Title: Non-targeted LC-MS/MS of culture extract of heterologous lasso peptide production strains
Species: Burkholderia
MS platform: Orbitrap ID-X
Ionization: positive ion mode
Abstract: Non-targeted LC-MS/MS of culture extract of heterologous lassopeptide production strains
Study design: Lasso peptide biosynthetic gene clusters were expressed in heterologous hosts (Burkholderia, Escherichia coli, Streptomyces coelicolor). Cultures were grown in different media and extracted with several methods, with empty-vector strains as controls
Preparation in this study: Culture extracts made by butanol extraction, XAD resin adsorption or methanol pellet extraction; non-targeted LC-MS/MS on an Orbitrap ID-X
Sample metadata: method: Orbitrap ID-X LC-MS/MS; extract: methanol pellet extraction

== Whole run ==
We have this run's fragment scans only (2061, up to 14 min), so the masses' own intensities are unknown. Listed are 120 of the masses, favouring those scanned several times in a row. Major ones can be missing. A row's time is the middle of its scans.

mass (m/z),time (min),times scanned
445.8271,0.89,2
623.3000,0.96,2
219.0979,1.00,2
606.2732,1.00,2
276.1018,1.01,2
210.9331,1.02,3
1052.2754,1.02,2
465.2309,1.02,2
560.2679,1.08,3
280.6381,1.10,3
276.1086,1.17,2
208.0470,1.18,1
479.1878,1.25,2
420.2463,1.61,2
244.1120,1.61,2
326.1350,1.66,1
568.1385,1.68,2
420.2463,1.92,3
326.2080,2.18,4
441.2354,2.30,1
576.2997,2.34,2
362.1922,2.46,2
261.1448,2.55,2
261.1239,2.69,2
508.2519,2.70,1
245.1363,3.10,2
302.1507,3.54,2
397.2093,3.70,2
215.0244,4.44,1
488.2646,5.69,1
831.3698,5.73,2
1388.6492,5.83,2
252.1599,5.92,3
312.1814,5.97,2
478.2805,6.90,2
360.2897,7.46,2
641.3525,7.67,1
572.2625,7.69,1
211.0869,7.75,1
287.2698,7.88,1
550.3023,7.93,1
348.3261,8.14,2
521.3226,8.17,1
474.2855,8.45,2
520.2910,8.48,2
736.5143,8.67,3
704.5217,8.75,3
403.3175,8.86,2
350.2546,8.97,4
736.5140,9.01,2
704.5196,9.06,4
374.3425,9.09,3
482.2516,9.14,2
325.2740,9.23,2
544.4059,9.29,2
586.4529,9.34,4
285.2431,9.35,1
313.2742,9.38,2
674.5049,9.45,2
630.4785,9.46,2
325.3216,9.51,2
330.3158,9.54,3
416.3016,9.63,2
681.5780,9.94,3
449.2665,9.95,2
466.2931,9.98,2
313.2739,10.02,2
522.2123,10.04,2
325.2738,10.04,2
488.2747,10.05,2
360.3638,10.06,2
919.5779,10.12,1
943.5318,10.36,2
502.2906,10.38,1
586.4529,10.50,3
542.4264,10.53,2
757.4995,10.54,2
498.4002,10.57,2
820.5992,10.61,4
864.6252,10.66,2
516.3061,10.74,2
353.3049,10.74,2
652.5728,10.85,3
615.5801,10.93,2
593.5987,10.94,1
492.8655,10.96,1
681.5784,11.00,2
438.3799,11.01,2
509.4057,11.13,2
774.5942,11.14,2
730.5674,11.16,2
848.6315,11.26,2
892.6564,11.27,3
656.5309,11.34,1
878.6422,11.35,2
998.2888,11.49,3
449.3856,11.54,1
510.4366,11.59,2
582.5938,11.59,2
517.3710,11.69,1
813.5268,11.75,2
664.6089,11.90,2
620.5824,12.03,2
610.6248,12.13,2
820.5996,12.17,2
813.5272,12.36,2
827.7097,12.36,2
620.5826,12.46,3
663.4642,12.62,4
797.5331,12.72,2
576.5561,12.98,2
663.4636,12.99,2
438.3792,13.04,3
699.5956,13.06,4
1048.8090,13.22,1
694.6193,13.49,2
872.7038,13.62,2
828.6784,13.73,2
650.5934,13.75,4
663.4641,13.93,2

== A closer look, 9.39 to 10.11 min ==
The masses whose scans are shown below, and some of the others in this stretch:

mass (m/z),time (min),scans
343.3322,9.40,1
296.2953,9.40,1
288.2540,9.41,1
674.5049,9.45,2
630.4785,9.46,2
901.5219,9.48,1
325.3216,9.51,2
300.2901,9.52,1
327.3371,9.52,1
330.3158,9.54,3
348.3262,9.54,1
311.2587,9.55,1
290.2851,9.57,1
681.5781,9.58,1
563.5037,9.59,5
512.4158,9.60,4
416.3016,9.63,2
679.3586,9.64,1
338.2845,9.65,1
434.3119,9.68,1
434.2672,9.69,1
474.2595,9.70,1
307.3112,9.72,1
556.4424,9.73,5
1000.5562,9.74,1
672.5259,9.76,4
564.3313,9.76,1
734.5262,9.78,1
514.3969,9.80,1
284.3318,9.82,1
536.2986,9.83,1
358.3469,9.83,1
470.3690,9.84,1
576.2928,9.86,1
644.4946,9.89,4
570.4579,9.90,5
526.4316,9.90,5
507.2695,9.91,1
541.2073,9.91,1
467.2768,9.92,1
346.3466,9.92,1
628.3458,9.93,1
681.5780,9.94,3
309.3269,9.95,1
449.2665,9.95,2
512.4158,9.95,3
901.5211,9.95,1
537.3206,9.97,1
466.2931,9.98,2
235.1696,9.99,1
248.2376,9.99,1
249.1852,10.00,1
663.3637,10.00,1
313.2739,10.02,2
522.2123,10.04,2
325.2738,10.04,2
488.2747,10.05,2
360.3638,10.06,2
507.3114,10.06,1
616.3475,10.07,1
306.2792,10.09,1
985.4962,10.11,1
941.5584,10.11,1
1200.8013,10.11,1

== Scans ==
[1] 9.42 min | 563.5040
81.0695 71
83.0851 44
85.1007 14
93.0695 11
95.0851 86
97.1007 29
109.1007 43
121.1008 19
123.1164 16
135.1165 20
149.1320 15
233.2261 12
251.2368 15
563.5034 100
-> Ion formula C36H67O4+; adduct and structure open. Estimated probability 0.99.
Peak formulas, by exact mass:
  m/z 563.5034 C36H67O4+ precursor
  m/z 251.2368 C17H31O+
  m/z 233.2261 C17H29+
  m/z 149.1320 C11H17+
  m/z 135.1165 C10H15+
  m/z 123.1164 C9H15+
  m/z 121.1008 C9H13+
  m/z 109.1007 C8H13+
  m/z 97.1007 C7H13+
  m/z 95.0851 C7H11+
  m/z 93.0695 C7H9+
  m/z 85.1007 C6H13+
  m/z 83.0851 C6H11+
  m/z 81.0695 C6H9+

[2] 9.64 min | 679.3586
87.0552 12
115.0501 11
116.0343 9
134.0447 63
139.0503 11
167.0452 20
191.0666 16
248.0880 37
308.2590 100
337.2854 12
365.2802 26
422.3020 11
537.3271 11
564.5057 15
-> Low-mass fragments fit 139.0503 C6H7N2O2+, 116.0343 C4H6NO3+, 115.0501 C4H7N2O2+, 87.0552 C3H7N2O+.

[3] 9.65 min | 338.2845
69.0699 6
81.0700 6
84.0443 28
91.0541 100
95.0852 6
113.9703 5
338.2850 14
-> Ion formula probably C24H36N+. Estimated probability 0.51.
Peak formulas, by exact mass:
  m/z 338.2850 C24H36N+ precursor
  m/z 95.0852 C7H11+
  m/z 91.0541 C7H7+
  m/z 81.0700 C6H9+
  m/z 69.0699 C5H9+

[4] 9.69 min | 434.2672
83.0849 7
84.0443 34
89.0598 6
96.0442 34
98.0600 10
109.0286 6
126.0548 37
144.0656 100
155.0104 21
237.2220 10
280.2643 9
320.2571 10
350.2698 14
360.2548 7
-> Ion formula probably C21H41NO6P+. This ion alone may not settle the call. Estimated probability 0.82.
Peak formulas, by exact mass:
  m/z 350.2698 C21H36NO3+
  m/z 320.2571 C20H34NO2+
  m/z 280.2643 C18H34NO+
  m/z 237.2220 C16H29O+
  m/z 155.0104 C3H8O5P+
  m/z 144.0656 C6H10NO3+
  m/z 126.0548 C6H8NO2+
  m/z 109.0286 C6H5O2+
  m/z 98.0600 C5H8NO+
  m/z 96.0442 C5H6NO+
  m/z 84.0443 C4H6NO+
  m/z 83.0849 C6H11+

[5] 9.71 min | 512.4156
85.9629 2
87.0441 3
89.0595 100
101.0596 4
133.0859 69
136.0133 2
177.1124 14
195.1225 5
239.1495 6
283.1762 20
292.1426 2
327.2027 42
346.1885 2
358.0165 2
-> Ion C26H58NO8+, likely [M+NH4]+ of C26H54O8; structure open. Estimated probability 0.95.
Peak formulas, by exact mass:
  m/z 239.1495 C10H23O6+
  m/z 195.1225 C8H19O5+
  m/z 177.1124 C8H17O4+
  m/z 101.0596 C5H9O2+
  m/z 89.0595 C4H9O2+

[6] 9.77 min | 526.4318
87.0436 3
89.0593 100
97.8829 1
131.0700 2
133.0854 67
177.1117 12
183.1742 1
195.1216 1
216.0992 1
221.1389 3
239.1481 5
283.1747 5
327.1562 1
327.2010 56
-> Ion C27H60NO8+, likely [M+NH4]+ of C27H56O8; structure open. Estimated probability 0.99. Likely class: Organooxygen compounds.
Ranked candidates for C27H56O8 [M+NH4]+:
  CCCCCCCCCCCCCOCCOCCOCCOCCOCCOCCOCCO (19%)
  CCCCCCCCCCCC(C)OCCOCCOCCOCCOCCOCCOCCO (in silico) (10%)
  something else (71%)
Peak formulas, by exact mass:
  m/z 327.2010 C14H31O8+
  m/z 283.1747 C12H27O7+
  m/z 239.1481 C10H23O6+

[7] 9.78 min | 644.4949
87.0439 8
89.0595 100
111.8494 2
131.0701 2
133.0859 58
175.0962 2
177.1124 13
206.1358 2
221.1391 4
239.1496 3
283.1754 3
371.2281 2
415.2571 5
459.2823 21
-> Ion C32H70NO11+, likely [M+NH4]+ of C32H66O11; structure open. Estimated probability 0.90. Likely class: Organooxygen compounds.
Ranked candidates for C32H66O11 [M+NH4]+:
  CCCCCCCCCCCCOCCOCCOCCOCCOCCOCCOCCOCCOCCOCCO (37%)
  CC(C)CC(C)CC(CC(C)C)OCCOCCOCCOCCOCCOCCOCCOCCOCCOCCO (6%)
  CCCCCCCCCCC(C)OCCOCCOCCOCCOCCOCCOCCOCCOCCOCCO (in silico) (4%)
  something else (53%)
Peak formulas, by exact mass:
  m/z 177.1124 C8H17O4+
  m/z 89.0595 C4H9O2+
  m/z 87.0439 C4H7O2+

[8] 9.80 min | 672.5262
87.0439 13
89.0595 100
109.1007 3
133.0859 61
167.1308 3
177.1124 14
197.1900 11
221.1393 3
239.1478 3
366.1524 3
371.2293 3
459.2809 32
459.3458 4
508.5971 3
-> Ion C34H74NO11+, likely [M+NH4]+ of C34H70O11; structure open. Estimated probability 0.92. Likely class: Organooxygen compounds.
Ranked candidates for C34H70O11 [M+NH4]+:
  CCCCCCCCCCCCCCOCCOCCOCCOCCOCCOCCOCCOCCOCCOCCO (28%)
  CCCCCCCCCCCCC(C)OCCOCCOCCOCCOCCOCCOCCOCCOCCOCCO (in silico) (5%)
  something else (67%)
Peak formulas, by exact mass:
  m/z 459.2809 C20H43O11+
  m/z 197.1900 C13H25O+
  m/z 177.1124 C8H17O4+
  m/z 89.0595 C4H9O2+
  m/z 87.0439 C4H7O2+

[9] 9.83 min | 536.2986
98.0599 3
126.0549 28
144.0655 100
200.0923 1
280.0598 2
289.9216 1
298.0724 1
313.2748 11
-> Ranked ion formulas (unconfirmed): C25H47NO9P+ 0.65; C27H42N3O8+ 0.11. The first would be C25H46NO9P as [M+H]+. Under C25H47NO9P+: assigned product ions: 313.2748 C19H37O3+, 144.0655 C6H10NO3+, 126.0549 C6H8NO2+.

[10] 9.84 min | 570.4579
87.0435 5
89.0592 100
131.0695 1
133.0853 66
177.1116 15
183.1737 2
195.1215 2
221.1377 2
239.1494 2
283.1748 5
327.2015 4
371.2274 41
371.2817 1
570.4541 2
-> Ion C29H64NO9+, likely [M+NH4]+ of C29H60O9; structure open. Estimated probability 0.96. Likely class: Organooxygen compounds.
Ranked candidates for C29H60O9 [M+NH4]+:
  CCCCCCCCCCCC(C)OCCOCCOCCOCCOCCOCCOCCOCCO (26%)
  CCCCCCCCCCCCCOCCOCCOCCOCCOCCOCCOCCOCCO (14%)
  CCCCCCCCCCC(CC)OCCOCCOCCOCCOCCOCCOCCOCCO (in silico) (4%)
  CCCCCCC(CCCCCC)OCCOCCOCCOCCOCCOCCOCCOCCO (in silico) (3%)
  something else (53%)
Peak formulas, by exact mass:
  m/z 570.4541 C29H64NO9+ precursor
  m/z 371.2274 C16H35O9+
  m/z 283.1748 C12H27O7+
  m/z 177.1116 C8H17O4+
  m/z 89.0592 C4H9O2+
  m/z 87.0435 C4H7O2+

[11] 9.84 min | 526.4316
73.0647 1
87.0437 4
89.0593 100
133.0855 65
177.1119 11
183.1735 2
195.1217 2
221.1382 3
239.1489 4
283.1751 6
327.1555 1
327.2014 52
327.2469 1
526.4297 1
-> Ion C27H60NO8+, likely [M+NH4]+ of C27H56O8; structure open. Estimated probability 0.99. Likely class: Organooxygen compounds.
Ranked candidates for C27H56O8 [M+NH4]+:
  CCCCCCCCCCCCCOCCOCCOCCOCCOCCOCCOCCO (19%)
  CCCCCCCCCCCC(C)OCCOCCOCCOCCOCCOCCOCCO (in silico) (10%)
  something else (71%)
Peak formulas, by exact mass:
  m/z 526.4297 C27H60NO8+ precursor
  m/z 327.2014 C14H31O8+
  m/z 283.1751 C12H27O7+
  m/z 239.1489 C10H23O6+

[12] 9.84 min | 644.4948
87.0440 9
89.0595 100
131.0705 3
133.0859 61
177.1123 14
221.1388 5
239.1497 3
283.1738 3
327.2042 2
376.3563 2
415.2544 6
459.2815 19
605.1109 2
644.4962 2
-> Ion C32H70NO11+, likely [M+NH4]+ of C32H66O11; structure open. Estimated probability 0.90. Likely class: Organooxygen compounds.
Ranked candidates for C32H66O11 [M+NH4]+:
  CCCCCCCCCCCCOCCOCCOCCOCCOCCOCCOCCOCCOCCOCCO (37%)
  CC(C)CC(C)CC(CC(C)C)OCCOCCOCCOCCOCCOCCOCCOCCOCCOCCO (6%)
  CCCCCCCCCCC(C)OCCOCCOCCOCCOCCOCCOCCOCCOCCOCCO (in silico) (4%)
  something else (53%)
Peak formulas, by exact mass:
  m/z 644.4962 C32H70NO11+ precursor
  m/z 459.2815 C20H43O11+
  m/z 415.2544 C18H39O10+
  m/z 221.1388 C10H21O5+
  m/z 177.1123 C8H17O4+
  m/z 89.0595 C4H9O2+
  m/z 87.0440 C4H7O2+

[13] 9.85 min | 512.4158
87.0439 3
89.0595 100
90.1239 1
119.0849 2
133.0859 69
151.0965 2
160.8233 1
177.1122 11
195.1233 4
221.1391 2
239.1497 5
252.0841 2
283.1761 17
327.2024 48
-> Ion C26H58NO8+, likely [M+NH4]+ of C26H54O8; structure open. Estimated probability 0.96. Likely class: Organooxygen compounds.
Peak formulas, by exact mass:
  m/z 327.2024 C14H31O8+
  m/z 283.1761 C12H27O7+
  m/z 239.1497 C10H23O6+
  m/z 195.1233 C8H19O5+
  m/z 177.1122 C8H17O4+
  m/z 89.0595 C4H9O2+

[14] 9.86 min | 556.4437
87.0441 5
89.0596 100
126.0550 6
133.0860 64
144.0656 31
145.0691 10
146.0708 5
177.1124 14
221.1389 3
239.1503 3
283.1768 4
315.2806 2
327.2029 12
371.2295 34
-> Ion formula C28H62NO9+; adduct and structure open. Estimated probability 0.99. Likely class: Organooxygen compounds.
Peak formulas, by exact mass:
  m/z 177.1124 C8H17O4+
  m/z 89.0596 C4H9O2+
  m/z 87.0441 C4H7O2+

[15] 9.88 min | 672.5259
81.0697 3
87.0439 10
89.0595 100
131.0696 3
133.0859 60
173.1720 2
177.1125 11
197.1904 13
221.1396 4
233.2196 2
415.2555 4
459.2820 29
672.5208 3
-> Ion C34H74NO11+, likely [M+NH4]+ of C34H70O11; structure open. Estimated probability 0.92. Likely class: Organooxygen compounds.
Ranked candidates for C34H70O11 [M+NH4]+:
  CCCCCCCCCCCCCCOCCOCCOCCOCCOCCOCCOCCOCCOCCOCCO (28%)
  CCCCCCCCCCCCC(C)OCCOCCOCCOCCOCCOCCOCCOCCOCCOCCO (in silico) (5%)
  something else (67%)
Peak formulas, by exact mass:
  m/z 672.5208 C34H74NO11+ precursor
  m/z 197.1904 C13H25O+
  m/z 177.1125 C8H17O4+
  m/z 89.0595 C4H9O2+
  m/z 87.0439 C4H7O2+

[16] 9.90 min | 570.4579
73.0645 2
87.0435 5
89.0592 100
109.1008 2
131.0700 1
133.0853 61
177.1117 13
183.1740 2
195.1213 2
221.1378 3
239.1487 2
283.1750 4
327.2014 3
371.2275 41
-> Ion C29H64NO9+, likely [M+NH4]+ of C29H60O9; structure open. Estimated probability 0.96. Likely class: Organooxygen compounds.
Ranked candidates for C29H60O9 [M+NH4]+:
  CCCCCCCCCCCC(C)OCCOCCOCCOCCOCCOCCOCCOCCO (26%)
  CCCCCCCCCCCCCOCCOCCOCCOCCOCCOCCOCCOCCO (14%)
  CCCCCCCCCCC(CC)OCCOCCOCCOCCOCCOCCOCCOCCO (in silico) (4%)
  CCCCCCC(CCCCCC)OCCOCCOCCOCCOCCOCCOCCOCCO (in silico) (3%)
  something else (53%)
Peak formulas, by exact mass:
  m/z 371.2275 C16H35O9+
  m/z 283.1750 C12H27O7+
  m/z 177.1117 C8H17O4+
  m/z 89.0592 C4H9O2+
  m/z 87.0435 C4H7O2+

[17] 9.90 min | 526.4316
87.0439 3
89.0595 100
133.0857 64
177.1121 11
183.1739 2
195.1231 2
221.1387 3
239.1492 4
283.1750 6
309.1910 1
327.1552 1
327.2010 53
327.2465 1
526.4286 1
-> Ion C27H60NO8+, likely [M+NH4]+ of C27H56O8; structure open. Estimated probability 0.99. Likely class: Organooxygen compounds.
Ranked candidates for C27H56O8 [M+NH4]+:
  CCCCCCCCCCCCCOCCOCCOCCOCCOCCOCCOCCO (19%)
  CCCCCCCCCCCC(C)OCCOCCOCCOCCOCCOCCOCCO (in silico) (10%)
  something else (71%)
Peak formulas, by exact mass:
  m/z 526.4286 C27H60NO8+ precursor
  m/z 327.2010 C14H31O8+
  m/z 283.1750 C12H27O7+

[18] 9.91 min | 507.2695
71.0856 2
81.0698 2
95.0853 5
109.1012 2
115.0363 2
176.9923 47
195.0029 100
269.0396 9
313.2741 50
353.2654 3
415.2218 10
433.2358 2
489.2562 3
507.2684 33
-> [M+Na]+ of LPG 16:0, C22H45O9P. Estimated probability 0.93.
Peak formulas, by exact mass:
  m/z 507.2684 C22H45NaO9P+ precursor
  m/z 415.2218 C19H37NaO6P+ (C3H8O3 lost)
  m/z 313.2741 C19H37O3+
  m/z 269.0396 C6H15NaO8P+
  m/z 195.0029 C3H9NaO6P+
  m/z 176.9923 C3H7NaO5P+
  m/z 95.0853 C7H11+

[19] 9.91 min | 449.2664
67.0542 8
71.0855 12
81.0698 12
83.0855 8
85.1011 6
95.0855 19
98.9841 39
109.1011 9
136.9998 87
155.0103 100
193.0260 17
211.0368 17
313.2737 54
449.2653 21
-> Ion formula C22H42O7P+; adduct and structure open. This ion alone may not settle the call. Estimated probability 0.91.
Peak formulas, by exact mass:
  m/z 449.2653 C22H42O7P+ precursor
  m/z 313.2737 C19H37O3+
  m/z 211.0368 C6H12O6P+
  m/z 193.0260 C6H10O5P+
  m/z 155.0103 C3H8O5P+
  m/z 136.9998 C3H6O4P+
  m/z 109.1011 C8H13+
  m/z 98.9841 H4O4P+
  m/z 95.0855 C7H11+
  m/z 85.1011 C6H13+
  m/z 83.0855 C6H11+
  m/z 81.0698 C6H9+
  m/z 71.0855 C5H11+
  m/z 67.0542 C5H7+

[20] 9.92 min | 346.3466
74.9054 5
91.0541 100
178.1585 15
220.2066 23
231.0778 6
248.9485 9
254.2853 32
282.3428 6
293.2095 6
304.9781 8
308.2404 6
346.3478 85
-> Ion C24H44N+, likely [M]+ of C24H44N; structure open. Estimated probability 0.90. Likely class: Benzene and substituted derivatives.
Ranked candidates for C24H44N [M]+:
  benzyl-dimethyl-pentadecylazanium, CCCCCCCCCCCCCCC[N+](C)(C)Cc1ccccc1 (45%)
  benzyl-bis(2-ethylhexyl)-methylazanium, CCCCC(CC)C[N+](C)(Cc1ccccc1)CC(CC)CCCC (3%)
  something else (52%)
Peak formulas, by exact mass:
  m/z 346.3478 C24H44N+ precursor
  m/z 220.2066 C15H26N+
  m/z 178.1585 C12H20N+
  m/z 91.0541 C7H7+

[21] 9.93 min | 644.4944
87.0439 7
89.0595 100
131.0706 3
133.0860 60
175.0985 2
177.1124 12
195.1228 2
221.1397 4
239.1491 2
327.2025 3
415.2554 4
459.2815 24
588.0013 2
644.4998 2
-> Ion C32H70NO11+, likely [M+NH4]+ of C32H66O11; structure open. Estimated probability 0.90.
Ranked candidates for C32H66O11 [M+NH4]+:
  CCCCCCCCCCCCOCCOCCOCCOCCOCCOCCOCCOCCOCCOCCO (37%)
  CC(C)CC(C)CC(CC(C)C)OCCOCCOCCOCCOCCOCCOCCOCCOCCOCCO (6%)
  CCCCCCCCCCC(C)OCCOCCOCCOCCOCCOCCOCCOCCOCCOCCO (in silico) (4%)
  something else (53%)
Peak formulas, by exact mass:
  m/z 644.4998 C32H70NO11+ precursor
  m/z 459.2815 C20H43O11+
  m/z 177.1124 C8H17O4+
  m/z 89.0595 C4H9O2+
  m/z 87.0439 C4H7O2+

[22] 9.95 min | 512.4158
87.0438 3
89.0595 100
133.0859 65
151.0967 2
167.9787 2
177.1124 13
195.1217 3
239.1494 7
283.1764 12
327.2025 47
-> Ion C26H58NO8+, likely [M+NH4]+ of C26H54O8; structure open. Estimated probability 0.96.
Peak formulas, by exact mass:
  m/z 327.2025 C14H31O8+
  m/z 239.1494 C10H23O6+
  m/z 177.1124 C8H17O4+
  m/z 89.0595 C4H9O2+

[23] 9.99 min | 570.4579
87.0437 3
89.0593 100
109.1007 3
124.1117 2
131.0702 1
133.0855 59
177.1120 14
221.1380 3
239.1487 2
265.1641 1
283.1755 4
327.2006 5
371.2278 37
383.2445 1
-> Ion C29H64NO9+, likely [M+NH4]+ of C29H60O9; structure open. Estimated probability 0.96.
Ranked candidates for C29H60O9 [M+NH4]+:
  CCCCCCCCCCCC(C)OCCOCCOCCOCCOCCOCCOCCOCCO (26%)
  CCCCCCCCCCCCCOCCOCCOCCOCCOCCOCCOCCOCCO (14%)
  CCCCCCCCCCC(CC)OCCOCCOCCOCCOCCOCCOCCOCCO (in silico) (4%)
  CCCCCCC(CCCCCC)OCCOCCOCCOCCOCCOCCOCCOCCO (in silico) (3%)
  something else (53%)
Peak formulas, by exact mass:
  m/z 371.2278 C16H35O9+
  m/z 327.2006 C14H31O8+
  m/z 283.1755 C12H27O7+
  m/z 177.1120 C8H17O4+
  m/z 89.0593 C4H9O2+

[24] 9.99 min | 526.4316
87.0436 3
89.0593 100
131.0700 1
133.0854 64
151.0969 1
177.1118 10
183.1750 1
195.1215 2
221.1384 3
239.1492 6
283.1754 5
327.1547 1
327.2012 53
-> Ion C27H60NO8+, likely [M+NH4]+ of C27H56O8; structure open. Estimated probability 0.99. Likely class: Organooxygen compounds.
Ranked candidates for C27H56O8 [M+NH4]+:
  CCCCCCCCCCCCCOCCOCCOCCOCCOCCOCCOCCO (19%)
  CCCCCCCCCCCC(C)OCCOCCOCCOCCOCCOCCOCCO (in silico) (10%)
  something else (71%)
Peak formulas, by exact mass:
  m/z 327.2012 C14H31O8+
  m/z 283.1754 C12H27O7+
  m/z 239.1492 C10H23O6+

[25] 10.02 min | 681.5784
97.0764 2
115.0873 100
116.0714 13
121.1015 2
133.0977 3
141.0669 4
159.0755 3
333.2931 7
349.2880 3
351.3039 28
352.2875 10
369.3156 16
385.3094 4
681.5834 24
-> Tentatively CCCCCCCCCCCCCC(CC(=O)NC(CCCN)C(=O)O)OC(=O)CC(O)CCCCCCCC1CC1CCCCCC or a related isomer (C40H76N2O6, [M+H]+). Estimated probability 0.52.
Ranked candidates for C40H76N2O6 [M+H]+:
  CCCCCCCCCCCCCC(CC(=O)NC(CCCN)C(=O)O)OC(=O)CC(O)CCCCCCCC1CC1CCCCCC (18%)
  CCCCCCCCCCCCCC(CC(=O)NC(CCCN)C(=O)O)OC(=O)C(O)CCCCCCCCC1CC1CCCCCC (18%)
  something else (64%)
Peak formulas, by exact mass:
  m/z 681.5834 C40H77N2O6+ precursor
  m/z 369.3156 C26H41O+
  m/z 352.2875 C24H36N2+•
  m/z 351.3039 C26H39+
  m/z 116.0714 C5H10NO2+
  m/z 115.0873 C5H11N2O+

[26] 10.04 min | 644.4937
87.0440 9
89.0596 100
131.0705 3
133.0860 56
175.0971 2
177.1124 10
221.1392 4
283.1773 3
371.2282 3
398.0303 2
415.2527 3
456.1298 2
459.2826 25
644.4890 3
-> Ion C32H70NO11+, likely [M+NH4]+ of C32H66O11; structure open. Estimated probability 0.90. Likely class: Organooxygen compounds.
Ranked candidates for C32H66O11 [M+NH4]+:
  CCCCCCCCCCCCOCCOCCOCCOCCOCCOCCOCCOCCOCCOCCO (37%)
  CC(C)CC(C)CC(CC(C)C)OCCOCCOCCOCCOCCOCCOCCOCCOCCOCCO (6%)
  CCCCCCCCCCC(C)OCCOCCOCCOCCOCCOCCOCCOCCOCCOCCO (in silico) (4%)
  something else (53%)
Peak formulas, by exact mass:
  m/z 644.4890 C32H70NO11+ precursor
  m/z 177.1124 C8H17O4+
  m/z 89.0596 C4H9O2+
  m/z 87.0440 C4H7O2+

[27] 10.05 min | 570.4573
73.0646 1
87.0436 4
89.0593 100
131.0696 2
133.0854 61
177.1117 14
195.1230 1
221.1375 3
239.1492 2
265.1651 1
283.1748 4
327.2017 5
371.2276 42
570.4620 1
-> Ion C29H64NO9+, likely [M+NH4]+ of C29H60O9; structure open. Estimated probability 0.96. Likely class: Organooxygen compounds.
Ranked candidates for C29H60O9 [M+NH4]+:
  CCCCCCCCCCCC(C)OCCOCCOCCOCCOCCOCCOCCOCCO (26%)
  CCCCCCCCCCCCCOCCOCCOCCOCCOCCOCCOCCOCCO (14%)
  CCCCCCCCCCC(CC)OCCOCCOCCOCCOCCOCCOCCOCCO (in silico) (4%)
  CCCCCCC(CCCCCC)OCCOCCOCCOCCOCCOCCOCCOCCO (in silico) (3%)
  something else (53%)
Peak formulas, by exact mass:
  m/z 570.4620 C29H64NO9+ precursor
  m/z 371.2276 C16H35O9+
  m/z 327.2017 C14H31O8+
  m/z 283.1748 C12H27O7+
  m/z 177.1117 C8H17O4+
  m/z 89.0593 C4H9O2+
  m/z 87.0436 C4H7O2+

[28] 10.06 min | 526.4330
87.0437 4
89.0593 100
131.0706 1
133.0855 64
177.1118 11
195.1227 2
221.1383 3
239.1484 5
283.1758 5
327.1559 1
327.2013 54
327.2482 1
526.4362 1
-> Ion C27H60NO8+, likely [M+NH4]+ of C27H56O8; structure open. Estimated probability 0.99. Likely class: Organooxygen compounds.
Ranked candidates for C27H56O8 [M+NH4]+:
  CCCCCCCCCCCCCOCCOCCOCCOCCOCCOCCOCCO (19%)
  CCCCCCCCCCCC(C)OCCOCCOCCOCCOCCOCCOCCO (in silico) (10%)
  something else (71%)
Peak formulas, by exact mass:
  m/z 526.4362 C27H60NO8+ precursor
  m/z 327.2013 C14H31O8+
  m/z 283.1758 C12H27O7+
  m/z 239.1484 C10H23O6+

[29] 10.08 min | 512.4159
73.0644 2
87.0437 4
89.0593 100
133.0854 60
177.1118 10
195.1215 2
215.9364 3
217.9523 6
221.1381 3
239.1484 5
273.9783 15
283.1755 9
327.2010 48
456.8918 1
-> Ion C26H58NO8+, likely [M+NH4]+ of C26H54O8; structure open. Estimated probability 0.95. Likely class: Organooxygen compounds.
Peak formulas, by exact mass:
  m/z 327.2010 C14H31O8+
  m/z 283.1755 C12H27O7+
  m/z 239.1484 C10H23O6+
  m/z 177.1118 C8H17O4+
  m/z 89.0593 C4H9O2+
  m/z 87.0437 C4H7O2+

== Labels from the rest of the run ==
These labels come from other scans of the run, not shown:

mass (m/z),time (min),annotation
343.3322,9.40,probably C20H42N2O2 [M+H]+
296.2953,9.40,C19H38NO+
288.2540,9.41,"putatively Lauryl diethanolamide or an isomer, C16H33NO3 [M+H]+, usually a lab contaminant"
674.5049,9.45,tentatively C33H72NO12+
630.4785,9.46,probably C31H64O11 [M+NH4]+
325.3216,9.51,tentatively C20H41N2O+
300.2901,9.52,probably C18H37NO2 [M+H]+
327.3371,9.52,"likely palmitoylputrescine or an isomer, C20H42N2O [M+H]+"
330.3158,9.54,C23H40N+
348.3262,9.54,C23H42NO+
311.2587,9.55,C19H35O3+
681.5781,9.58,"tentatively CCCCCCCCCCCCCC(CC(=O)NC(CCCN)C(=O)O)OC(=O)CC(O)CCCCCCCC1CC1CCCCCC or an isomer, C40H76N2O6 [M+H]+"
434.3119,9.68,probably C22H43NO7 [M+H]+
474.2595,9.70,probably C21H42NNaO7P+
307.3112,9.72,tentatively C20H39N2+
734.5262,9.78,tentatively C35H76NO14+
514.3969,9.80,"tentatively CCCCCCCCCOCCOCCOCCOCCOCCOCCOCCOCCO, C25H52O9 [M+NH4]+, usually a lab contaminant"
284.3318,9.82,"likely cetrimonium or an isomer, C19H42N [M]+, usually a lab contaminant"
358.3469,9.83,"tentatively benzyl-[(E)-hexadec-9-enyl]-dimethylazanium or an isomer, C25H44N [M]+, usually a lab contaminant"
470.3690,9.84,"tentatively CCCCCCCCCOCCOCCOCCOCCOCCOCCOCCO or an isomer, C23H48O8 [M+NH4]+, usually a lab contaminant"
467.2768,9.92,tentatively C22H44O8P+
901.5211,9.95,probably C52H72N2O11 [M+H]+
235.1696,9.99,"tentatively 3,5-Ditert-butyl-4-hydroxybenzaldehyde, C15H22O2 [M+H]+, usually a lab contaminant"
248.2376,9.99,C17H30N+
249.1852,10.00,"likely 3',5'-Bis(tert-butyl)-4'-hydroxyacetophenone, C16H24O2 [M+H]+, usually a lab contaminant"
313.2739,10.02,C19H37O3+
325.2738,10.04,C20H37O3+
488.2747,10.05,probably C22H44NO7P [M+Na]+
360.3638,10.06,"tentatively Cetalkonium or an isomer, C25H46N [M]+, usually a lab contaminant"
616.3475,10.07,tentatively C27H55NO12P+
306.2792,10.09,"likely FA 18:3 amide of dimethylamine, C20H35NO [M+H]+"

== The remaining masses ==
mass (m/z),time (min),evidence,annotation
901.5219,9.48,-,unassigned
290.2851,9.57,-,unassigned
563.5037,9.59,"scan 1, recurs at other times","C36H67O4+ (perhaps background, or a peak's tail)"
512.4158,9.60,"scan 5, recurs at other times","probably C26H54O8 [M+NH4]+ (perhaps background, or a peak's tail)"
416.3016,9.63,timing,probably [M+H-H2O]+ of the molecule that gives 434.3119 (C22H43NO7)
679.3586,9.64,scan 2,unassigned
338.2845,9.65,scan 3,tentatively C24H36N+
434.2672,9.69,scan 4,tentatively C21H41NO6P+
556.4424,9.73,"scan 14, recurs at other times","C28H62NO9+ (perhaps background, or a peak's tail)"
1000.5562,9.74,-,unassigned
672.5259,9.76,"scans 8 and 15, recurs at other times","probably C34H70O11 [M+NH4]+ (perhaps background, or a peak's tail)"
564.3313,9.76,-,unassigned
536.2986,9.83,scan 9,unassigned
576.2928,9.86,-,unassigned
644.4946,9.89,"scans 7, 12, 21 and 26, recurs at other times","probably C32H66O11 [M+NH4]+ (perhaps background, or a peak's tail)"
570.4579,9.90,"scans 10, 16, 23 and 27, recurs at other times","probably C29H60O9 [M+NH4]+ (perhaps background, or a peak's tail)"
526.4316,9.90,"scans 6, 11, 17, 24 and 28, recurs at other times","probably C27H56O8 [M+NH4]+ (perhaps background, or a peak's tail)"
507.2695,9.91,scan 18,"LPG 16:0, C22H45O9P [M+Na]+"
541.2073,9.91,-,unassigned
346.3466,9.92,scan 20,probably C24H44N [M]+
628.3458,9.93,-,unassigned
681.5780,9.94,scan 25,"tentatively CCCCCCCCCCCCCC(CC(=O)NC(CCCN)C(=O)O)OC(=O)CC(O)CCCCCCCC1CC1CCCCCC or an isomer, C40H76N2O6 [M+H]+"
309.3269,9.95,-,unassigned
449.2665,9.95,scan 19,probably C22H42O7P+
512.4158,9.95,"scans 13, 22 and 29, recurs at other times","probably C26H54O8 [M+NH4]+ (perhaps background, or a peak's tail)"
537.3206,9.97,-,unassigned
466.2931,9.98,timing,probably [M+H]+ of the molecule that gives 488.2747 (C22H44NO7P)
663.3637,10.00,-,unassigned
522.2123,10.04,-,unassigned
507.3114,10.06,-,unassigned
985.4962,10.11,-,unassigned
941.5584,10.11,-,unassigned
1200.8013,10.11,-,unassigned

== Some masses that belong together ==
- At 9.68 min, 2 masses probably come from one molecule, C22H43NO7: 434.3119 [M+H]+ and 416.3016 [M+H-H2O]+.
- At 10.05 min, 2 masses probably come from one molecule, C22H44NO7P: 488.2747 [M+Na]+ and 466.2931 [M+H]+.